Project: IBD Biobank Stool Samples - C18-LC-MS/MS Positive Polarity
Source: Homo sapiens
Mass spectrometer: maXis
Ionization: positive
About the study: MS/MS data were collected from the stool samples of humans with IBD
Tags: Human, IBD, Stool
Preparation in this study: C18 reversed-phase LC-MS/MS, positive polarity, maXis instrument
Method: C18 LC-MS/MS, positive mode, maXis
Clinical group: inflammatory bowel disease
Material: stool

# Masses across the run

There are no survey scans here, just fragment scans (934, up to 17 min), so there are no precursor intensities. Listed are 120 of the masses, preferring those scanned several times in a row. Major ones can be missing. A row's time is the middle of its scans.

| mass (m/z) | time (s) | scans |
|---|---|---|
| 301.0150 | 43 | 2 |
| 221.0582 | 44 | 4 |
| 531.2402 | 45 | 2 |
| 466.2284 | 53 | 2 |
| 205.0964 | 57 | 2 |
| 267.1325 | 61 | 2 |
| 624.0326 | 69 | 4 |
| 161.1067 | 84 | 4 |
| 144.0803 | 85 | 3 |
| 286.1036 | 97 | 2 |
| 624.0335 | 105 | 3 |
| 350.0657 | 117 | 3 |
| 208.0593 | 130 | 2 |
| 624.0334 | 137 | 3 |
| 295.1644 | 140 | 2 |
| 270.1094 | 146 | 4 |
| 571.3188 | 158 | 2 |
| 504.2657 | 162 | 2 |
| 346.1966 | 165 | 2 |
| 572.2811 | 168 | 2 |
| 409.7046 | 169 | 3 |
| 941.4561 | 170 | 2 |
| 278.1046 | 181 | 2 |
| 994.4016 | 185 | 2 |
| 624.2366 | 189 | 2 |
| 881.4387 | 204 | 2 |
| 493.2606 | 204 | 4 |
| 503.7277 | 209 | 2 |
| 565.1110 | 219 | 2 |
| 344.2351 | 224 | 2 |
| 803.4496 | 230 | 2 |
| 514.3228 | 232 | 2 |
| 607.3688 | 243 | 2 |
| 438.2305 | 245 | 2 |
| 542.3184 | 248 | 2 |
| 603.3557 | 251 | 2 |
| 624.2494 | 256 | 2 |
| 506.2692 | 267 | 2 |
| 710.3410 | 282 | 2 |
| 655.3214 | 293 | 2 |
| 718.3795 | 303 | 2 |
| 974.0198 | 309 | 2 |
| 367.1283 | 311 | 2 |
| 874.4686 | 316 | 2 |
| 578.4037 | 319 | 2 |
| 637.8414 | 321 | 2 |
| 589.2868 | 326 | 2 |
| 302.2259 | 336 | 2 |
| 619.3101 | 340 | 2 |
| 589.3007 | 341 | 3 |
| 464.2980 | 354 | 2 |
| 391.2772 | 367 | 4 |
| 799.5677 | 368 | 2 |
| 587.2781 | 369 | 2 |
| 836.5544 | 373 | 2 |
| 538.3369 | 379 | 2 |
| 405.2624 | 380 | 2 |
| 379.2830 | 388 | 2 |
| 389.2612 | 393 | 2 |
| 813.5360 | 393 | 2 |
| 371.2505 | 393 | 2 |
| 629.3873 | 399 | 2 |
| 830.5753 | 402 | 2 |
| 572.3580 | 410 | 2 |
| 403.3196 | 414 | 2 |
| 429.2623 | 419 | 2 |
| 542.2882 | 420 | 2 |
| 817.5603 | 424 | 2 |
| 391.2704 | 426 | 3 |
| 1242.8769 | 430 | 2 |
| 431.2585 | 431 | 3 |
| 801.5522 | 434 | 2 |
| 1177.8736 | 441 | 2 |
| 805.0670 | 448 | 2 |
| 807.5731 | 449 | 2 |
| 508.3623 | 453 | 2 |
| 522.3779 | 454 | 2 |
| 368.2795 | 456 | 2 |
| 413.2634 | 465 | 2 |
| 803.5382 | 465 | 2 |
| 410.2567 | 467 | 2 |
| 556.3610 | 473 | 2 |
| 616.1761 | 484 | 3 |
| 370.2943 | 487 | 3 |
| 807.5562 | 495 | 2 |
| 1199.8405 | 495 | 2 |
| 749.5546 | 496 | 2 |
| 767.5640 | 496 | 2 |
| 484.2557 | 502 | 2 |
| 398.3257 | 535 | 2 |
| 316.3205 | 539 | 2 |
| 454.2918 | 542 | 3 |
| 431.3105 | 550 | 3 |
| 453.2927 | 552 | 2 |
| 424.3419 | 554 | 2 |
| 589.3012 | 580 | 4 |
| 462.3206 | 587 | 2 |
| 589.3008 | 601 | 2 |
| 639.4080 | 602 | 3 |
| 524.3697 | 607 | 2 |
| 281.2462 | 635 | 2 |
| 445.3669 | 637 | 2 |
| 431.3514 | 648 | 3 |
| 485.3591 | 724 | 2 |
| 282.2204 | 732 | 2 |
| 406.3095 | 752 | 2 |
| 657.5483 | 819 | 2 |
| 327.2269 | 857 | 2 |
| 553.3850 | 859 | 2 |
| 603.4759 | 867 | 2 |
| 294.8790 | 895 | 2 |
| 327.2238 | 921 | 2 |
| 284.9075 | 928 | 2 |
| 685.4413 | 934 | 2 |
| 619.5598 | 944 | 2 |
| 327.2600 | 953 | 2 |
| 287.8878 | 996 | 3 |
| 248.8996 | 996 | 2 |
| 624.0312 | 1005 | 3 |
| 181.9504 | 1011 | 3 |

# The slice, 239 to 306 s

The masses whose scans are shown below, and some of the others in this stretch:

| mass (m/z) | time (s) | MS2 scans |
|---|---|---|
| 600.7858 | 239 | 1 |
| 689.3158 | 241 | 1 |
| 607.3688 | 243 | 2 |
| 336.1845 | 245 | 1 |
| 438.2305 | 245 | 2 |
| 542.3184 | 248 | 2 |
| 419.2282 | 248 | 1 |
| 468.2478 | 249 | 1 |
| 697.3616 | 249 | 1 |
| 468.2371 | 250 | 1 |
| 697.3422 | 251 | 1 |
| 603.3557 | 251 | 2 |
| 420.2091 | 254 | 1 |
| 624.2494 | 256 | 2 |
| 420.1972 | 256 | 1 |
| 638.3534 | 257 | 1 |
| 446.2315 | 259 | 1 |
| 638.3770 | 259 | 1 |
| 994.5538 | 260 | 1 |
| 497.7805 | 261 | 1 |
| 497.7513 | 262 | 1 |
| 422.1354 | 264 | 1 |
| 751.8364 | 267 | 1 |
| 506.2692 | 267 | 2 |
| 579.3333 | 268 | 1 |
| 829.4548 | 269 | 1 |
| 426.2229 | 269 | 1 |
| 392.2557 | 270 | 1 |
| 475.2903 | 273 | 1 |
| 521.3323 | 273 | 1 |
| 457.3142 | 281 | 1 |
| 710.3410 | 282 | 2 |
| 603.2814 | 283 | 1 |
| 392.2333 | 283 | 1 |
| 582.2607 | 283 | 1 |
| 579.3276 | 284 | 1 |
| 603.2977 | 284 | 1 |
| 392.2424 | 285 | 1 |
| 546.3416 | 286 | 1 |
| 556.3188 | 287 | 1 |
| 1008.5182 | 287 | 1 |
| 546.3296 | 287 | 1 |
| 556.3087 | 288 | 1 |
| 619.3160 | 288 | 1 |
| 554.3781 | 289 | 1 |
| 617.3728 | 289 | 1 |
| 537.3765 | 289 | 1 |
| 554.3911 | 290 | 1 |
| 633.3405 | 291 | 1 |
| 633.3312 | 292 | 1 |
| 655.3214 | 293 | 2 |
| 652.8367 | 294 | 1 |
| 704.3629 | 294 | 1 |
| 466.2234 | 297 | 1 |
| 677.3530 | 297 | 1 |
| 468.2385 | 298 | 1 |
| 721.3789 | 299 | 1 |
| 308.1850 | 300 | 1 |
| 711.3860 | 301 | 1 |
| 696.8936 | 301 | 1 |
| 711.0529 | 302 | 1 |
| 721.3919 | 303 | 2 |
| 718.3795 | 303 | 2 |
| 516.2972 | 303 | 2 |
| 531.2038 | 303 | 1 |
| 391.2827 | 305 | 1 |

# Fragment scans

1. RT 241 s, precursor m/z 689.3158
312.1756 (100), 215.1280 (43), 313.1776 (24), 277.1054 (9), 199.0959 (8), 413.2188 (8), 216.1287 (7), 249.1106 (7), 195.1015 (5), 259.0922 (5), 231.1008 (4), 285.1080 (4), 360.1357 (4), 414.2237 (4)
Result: Ranked ion formulas (unconfirmed): C37H45N4O9+, score 0.10. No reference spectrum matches.

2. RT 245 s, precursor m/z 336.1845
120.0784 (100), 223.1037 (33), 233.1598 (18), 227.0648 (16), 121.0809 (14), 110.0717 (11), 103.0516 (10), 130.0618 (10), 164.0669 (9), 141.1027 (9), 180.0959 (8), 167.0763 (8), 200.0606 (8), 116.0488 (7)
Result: Low-mass fragments fit 116.0488 C8H6N+. No confident formula. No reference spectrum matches.

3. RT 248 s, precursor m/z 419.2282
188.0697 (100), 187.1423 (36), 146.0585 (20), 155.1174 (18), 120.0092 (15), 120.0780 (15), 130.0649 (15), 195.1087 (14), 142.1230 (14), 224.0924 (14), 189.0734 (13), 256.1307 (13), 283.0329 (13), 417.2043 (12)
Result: Likely formula C21H30N4O5 ([M+H]+, ion C21H31N4O5+). Confidence 0.76.
Fragment ions: 130.0649: C9H8N+; 142.1230: C8H16NO+; 146.0585: C9H8NO+; 155.1174: C8H15N2O+; 187.1423: C9H19N2O2+; 188.0697: C11H10NO2+; 195.1087: C5H15N4O4+; 224.0924: C14H12N2O+•

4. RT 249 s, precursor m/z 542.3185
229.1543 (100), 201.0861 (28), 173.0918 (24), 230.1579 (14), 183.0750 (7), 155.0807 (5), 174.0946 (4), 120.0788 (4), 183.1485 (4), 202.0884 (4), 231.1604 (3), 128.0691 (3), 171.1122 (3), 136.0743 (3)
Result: Ion formula C25H44N5O8+; adduct and structure open. Confidence 0.99. Likely class: Polypeptides.
Fragment ions: 155.0807: C7H11N2O2+; 173.0918: C7H13N2O3+; 183.0750: C8H11N2O3+; 201.0861: C8H13N2O4+; 229.1543: C11H21N2O3+

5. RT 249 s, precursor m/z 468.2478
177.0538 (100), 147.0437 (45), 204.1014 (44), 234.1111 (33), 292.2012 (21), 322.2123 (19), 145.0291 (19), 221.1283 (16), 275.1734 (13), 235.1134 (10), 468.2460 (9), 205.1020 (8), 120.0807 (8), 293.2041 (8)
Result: [M+H]+ of C26H33N3O5; a weak lead is COc1cc(C=CC(=O)NCCCCN(CCCN)C(=O)C=Cc2ccc(O)cc2)ccc1O or something close to it. Confidence 0.52.
Ranked candidates for C26H33N3O5 [M+H]+: COc1cc(C=CC(=O)NCCCCN(CCCN)C(=O)C=Cc2ccc(O)cc2)ccc1O 0.11; COc1cc(C=CC(=O)NCCCCNCCCNC(=O)C=Cc2ccc(O)cc2)ccc1O 0.11; COc1cc(C=CC(=O)N(CCCCN)CCCNC(=O)C=Cc2ccc(O)cc2)ccc1O 0.10; COc1cc(C=CC(=O)NCCCNCCCCNC(=O)C=Cc2ccc(O)cc2)ccc1O 0.05; something else 0.63
Fragment ions: 120.0807: C8H10N+; 147.0437: C9H7O2+; 177.0538: C10H9O3+; 204.1014: C12H14NO2+; 221.1283: C12H17N2O2+; 234.1111: C13H16NO3+; 275.1734: C16H23N2O2+; 292.2012: C16H26N3O2+; 322.2123: C17H28N3O3+; 468.2460: C26H34N3O5+ (precursor)

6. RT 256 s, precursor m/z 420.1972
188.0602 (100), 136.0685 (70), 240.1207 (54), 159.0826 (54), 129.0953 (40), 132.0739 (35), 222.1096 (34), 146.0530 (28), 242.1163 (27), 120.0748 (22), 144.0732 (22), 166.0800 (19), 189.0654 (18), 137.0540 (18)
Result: No confident formula. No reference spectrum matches.

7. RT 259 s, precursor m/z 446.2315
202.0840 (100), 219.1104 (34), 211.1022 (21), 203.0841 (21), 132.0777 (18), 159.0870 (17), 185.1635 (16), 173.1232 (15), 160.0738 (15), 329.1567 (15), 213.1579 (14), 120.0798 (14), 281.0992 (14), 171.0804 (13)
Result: Low-mass fragments fit 120.0798 C8H10N+. No confident formula. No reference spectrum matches.

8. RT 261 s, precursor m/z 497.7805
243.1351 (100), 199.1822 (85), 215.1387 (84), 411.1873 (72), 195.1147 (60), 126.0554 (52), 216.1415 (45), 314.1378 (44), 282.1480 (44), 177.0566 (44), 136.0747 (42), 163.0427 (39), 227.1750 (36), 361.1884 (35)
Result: Low-mass fragments fit 126.0554 C6H8NO2+. No confident formula. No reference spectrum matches.

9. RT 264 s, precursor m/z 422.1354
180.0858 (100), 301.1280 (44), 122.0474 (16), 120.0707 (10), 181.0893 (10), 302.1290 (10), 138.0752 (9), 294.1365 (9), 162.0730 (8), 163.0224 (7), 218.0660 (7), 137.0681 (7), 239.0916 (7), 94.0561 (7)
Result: Best ion formula, uncertain: C20H25FN3O2S2+. Confidence 0.56.
Ranked candidates for C20H24FN3O2S2 [M+H]+: O=C(CSCC(=O)Nc1ccc(F)cc1)NCCCc1nc2c(s1)CCCC2 0.34; something else 0.66
Fragment ions: 162.0730: C7H13FNS+; 180.0858: C7H18NS2+; 218.0660: C9H16NOS2+

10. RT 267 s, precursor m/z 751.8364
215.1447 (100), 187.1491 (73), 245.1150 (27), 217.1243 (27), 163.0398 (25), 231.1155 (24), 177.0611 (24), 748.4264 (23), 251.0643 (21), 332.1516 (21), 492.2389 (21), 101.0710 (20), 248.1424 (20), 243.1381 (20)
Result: Low-mass fragments fit 101.0710 C4H9N2O+. No confident formula. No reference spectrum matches.

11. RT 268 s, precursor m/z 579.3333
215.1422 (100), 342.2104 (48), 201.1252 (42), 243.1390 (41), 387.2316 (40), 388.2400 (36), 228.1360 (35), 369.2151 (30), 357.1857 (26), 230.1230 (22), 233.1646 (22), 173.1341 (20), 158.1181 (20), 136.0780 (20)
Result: No confident formula. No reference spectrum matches.

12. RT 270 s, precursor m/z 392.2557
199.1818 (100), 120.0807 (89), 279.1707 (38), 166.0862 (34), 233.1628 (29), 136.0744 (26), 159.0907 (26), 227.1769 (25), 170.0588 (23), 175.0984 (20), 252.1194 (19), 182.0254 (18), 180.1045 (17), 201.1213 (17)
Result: Low-mass fragments fit 159.0907 C10H11N2+, 120.0807 C8H10N+. No confident formula. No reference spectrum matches.

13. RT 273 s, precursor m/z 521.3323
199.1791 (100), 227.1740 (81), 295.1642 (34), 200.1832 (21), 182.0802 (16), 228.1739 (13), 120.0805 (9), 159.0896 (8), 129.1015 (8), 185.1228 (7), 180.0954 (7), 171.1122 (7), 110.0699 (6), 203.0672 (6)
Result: Likely formula C27H44N4O6 ([M+H]+, ion C27H45N4O6+). Confidence 0.87.
Fragment ions: 110.0699: C5H8N3+; 120.0805: C8H10N+; 129.1015: C6H13N2O+; 171.1122: C8H15N2O2+; 182.0802: C9H12NO3+; 199.1791: C11H23N2O+; 227.1740: C12H23N2O2+; 228.1739: C16H22N+; 295.1642: C15H23N2O4+

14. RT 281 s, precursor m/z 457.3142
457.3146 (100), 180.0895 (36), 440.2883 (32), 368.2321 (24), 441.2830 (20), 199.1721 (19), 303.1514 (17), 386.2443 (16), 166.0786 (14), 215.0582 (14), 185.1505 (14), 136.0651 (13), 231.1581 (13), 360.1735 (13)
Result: Precursor loses NH3 to 440.2883. No confident formula. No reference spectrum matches.

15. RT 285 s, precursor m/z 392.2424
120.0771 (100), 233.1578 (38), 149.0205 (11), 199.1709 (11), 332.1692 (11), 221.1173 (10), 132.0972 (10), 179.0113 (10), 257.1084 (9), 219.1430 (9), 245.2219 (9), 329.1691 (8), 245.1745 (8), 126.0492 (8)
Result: Best ion formula, uncertain: C22H34NO5+. Confidence 0.76.
Fragment ions: 221.1173: C13H17O3+; 245.1745: C13H25O4+

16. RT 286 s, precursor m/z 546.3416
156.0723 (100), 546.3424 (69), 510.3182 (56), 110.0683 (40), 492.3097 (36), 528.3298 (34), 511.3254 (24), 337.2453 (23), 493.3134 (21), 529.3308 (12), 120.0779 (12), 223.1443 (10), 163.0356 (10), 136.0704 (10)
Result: Precursor loses H2O to 528.3298, 2 H2O to 510.3182, 3 H2O to 492.3097. No confident formula. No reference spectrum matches.

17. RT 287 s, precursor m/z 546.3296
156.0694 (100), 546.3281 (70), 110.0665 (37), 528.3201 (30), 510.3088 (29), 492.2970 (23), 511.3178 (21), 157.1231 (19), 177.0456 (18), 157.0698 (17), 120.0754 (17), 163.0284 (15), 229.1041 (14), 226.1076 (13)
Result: Precursor loses H2O to 528.3201, 2 H2O to 510.3088, 3 H2O to 492.2970. No confident formula. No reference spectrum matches.

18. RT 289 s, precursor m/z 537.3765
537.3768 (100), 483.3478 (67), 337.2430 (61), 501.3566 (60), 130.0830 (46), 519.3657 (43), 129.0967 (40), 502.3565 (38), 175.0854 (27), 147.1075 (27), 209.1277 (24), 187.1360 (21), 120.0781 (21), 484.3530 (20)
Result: Precursor loses H2O to 519.3657, 2 H2O to 501.3566. No confident formula. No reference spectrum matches.

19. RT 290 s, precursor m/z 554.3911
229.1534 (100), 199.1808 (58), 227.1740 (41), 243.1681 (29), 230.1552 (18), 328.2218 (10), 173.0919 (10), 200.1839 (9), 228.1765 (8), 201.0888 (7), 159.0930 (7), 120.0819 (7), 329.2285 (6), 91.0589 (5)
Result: Likely formula C28H51N5O6 ([M+H]+, ion C28H52N5O6+). Confidence 0.90. Likely class: Polypeptides.
Fragment ions: 173.0919: C7H13N2O3+; 199.1808: C11H23N2O+; 227.1740: C12H23N2O2+; 229.1534: C11H21N2O3+; 328.2218: C16H30N3O4+

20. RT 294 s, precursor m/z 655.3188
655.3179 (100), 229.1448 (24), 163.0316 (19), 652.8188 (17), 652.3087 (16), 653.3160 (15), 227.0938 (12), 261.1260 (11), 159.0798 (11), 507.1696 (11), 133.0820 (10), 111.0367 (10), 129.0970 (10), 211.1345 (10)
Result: No confident formula. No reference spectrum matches.

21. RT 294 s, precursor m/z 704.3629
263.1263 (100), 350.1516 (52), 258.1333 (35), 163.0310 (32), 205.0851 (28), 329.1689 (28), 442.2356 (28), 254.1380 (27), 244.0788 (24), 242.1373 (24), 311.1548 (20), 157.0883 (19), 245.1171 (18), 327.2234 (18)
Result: No confident formula. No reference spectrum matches.

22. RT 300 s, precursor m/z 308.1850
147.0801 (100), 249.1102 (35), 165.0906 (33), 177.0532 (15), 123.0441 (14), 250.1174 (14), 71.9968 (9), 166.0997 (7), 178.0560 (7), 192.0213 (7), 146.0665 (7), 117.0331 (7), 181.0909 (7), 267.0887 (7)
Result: Best ion formula, uncertain: C17H26NO4+. Confidence 0.77.
Fragment ions: 117.0331: C8H5O+; 123.0441: C7H7O2+; 147.0801: C10H11O+; 165.0906: C10H13O2+; 177.0532: C10H9O3+; 249.1102: C14H17O4+; 250.1174: C14H18O4+•

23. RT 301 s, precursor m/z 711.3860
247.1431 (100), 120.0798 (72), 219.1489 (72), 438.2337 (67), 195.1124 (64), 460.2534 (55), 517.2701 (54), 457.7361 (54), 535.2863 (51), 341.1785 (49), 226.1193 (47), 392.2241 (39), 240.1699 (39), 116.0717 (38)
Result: Low-mass fragments fit 120.0798 C8H10N+. No confident formula. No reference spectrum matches.

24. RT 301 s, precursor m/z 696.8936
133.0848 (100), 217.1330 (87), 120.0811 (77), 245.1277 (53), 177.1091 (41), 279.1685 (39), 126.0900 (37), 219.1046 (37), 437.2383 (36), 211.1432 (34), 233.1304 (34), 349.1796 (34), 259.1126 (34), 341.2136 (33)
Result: Low-mass fragments fit 120.0811 C8H10N+. No confident formula. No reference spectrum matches.

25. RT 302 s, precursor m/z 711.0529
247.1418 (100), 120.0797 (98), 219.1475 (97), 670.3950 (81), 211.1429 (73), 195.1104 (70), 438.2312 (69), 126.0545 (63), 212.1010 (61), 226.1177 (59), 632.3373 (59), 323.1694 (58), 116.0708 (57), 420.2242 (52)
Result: Low-mass fragments fit 120.0797 C8H10N+, 116.0708 C5H10NO2+. No confident formula. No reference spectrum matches.

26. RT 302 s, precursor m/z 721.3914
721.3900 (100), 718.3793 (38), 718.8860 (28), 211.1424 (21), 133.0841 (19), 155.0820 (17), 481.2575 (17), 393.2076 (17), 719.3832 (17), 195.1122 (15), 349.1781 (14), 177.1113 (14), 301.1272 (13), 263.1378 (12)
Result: No confident formula. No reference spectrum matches.

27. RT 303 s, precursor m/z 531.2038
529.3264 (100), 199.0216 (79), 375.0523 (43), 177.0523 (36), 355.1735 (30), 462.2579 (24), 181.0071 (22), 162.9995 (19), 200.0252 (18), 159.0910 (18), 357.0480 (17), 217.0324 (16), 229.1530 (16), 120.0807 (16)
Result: Precursor loses C6H8O6 to 355.1735. Low-mass fragments fit 159.0910 C10H11N2+, 120.0807 C8H10N+. No confident formula. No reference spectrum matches.

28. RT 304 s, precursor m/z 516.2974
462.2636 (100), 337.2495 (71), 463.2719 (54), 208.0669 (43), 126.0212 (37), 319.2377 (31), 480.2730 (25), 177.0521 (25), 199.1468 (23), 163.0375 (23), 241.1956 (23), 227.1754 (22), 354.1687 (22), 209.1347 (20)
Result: Taurocholic acid, CC(CCC(=O)NCCS(=O)(=O)O)C1CCC2C3C(O)CC4CC(O)CCC4(C)C3CC(O)C12C or a close isomer (C26H45NO7S, [M+H]+). Confidence 0.93. Likely class: Steroids and steroid derivatives.
Ranked candidates for C26H45NO7S [M+H]+: Taurocholic acid, CC(CCC(=O)NCCS(=O)(=O)O)C1CCC2C3C(O)CC4CC(O)CCC4(C)C3CC(O)C12C 0.48; CC(CCC(=O)NCCS(=O)(=O)O)C1CCC2C3(O)CCC4CC(O)CCC4(C)C3CC(O)C12C 0.12; CC(CCC(=O)NCCS(=O)(=O)O)C1CCC2C3CC(O)C4CC(O)CCC4(C)C3CC(O)C12C 0.03; something else 0.37
Fragment ions: 126.0212: C2H8NO3S+; 163.0375: C9H7O3+; 199.1468: C15H19+; 209.1347: C13H21S+; 241.1956: C18H25+; 337.2495: C24H33O+; 462.2636: C26H40NO4S+; 463.2719: C23H43O7S+; 480.2730: C26H42NO5S+

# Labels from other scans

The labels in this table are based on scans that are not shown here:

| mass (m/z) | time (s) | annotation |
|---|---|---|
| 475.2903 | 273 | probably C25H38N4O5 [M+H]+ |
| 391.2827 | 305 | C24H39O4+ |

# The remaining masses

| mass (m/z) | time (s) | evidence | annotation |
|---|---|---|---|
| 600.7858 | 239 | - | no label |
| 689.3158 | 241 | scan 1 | no label |
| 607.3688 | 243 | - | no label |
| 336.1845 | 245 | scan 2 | no label |
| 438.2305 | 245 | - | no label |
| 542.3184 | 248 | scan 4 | C25H44N5O8+ |
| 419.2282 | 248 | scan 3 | probably C21H30N4O5 [M+H]+ |
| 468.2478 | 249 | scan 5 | tentatively COc1cc(C=CC(=O)NCCCCN(CCCN)C(=O)C=Cc2ccc(O)cc2)ccc1O or an isomer, C26H33N3O5 [M+H]+ |
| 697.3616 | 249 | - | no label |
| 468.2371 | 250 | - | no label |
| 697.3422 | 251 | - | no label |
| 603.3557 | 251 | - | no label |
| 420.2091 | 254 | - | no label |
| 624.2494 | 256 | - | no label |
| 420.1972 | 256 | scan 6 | no label |
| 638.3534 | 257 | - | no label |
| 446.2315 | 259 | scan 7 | no label |
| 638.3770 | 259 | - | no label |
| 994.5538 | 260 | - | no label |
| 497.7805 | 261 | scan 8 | no label |
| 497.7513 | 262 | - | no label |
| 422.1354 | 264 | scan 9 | tentatively C20H25FN3O2S2+ |
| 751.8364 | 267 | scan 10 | no label |
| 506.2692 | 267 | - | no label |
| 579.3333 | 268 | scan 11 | no label |
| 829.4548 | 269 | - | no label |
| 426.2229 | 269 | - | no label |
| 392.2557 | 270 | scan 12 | no label |
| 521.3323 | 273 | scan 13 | probably C27H44N4O6 [M+H]+ |
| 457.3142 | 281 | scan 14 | no label |
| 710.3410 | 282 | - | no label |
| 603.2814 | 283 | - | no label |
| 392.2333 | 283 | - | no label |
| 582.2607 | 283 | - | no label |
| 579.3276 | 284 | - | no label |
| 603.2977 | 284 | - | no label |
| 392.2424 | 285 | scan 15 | tentatively C22H34NO5+ |
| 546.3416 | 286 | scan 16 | no label |
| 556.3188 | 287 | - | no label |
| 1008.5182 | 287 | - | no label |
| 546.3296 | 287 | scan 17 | no label |
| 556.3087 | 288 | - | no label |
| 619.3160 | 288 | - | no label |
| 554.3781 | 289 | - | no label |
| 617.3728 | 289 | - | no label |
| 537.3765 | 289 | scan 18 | no label |
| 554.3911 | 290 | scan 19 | probably C28H51N5O6 [M+H]+ |
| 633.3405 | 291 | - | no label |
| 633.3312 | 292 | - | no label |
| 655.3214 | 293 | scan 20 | no label |
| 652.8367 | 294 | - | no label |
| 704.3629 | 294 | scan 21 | no label |
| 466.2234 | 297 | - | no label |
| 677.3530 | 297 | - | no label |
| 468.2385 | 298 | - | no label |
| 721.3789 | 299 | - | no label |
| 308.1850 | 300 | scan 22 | tentatively C17H26NO4+ |
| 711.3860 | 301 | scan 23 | no label |
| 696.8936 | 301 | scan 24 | no label |
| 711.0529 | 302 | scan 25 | no label |
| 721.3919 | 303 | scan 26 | no label |
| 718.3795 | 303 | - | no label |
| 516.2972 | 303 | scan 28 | Taurocholic acid or an isomer, C26H45NO7S [M+H]+ |
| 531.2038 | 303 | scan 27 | no label |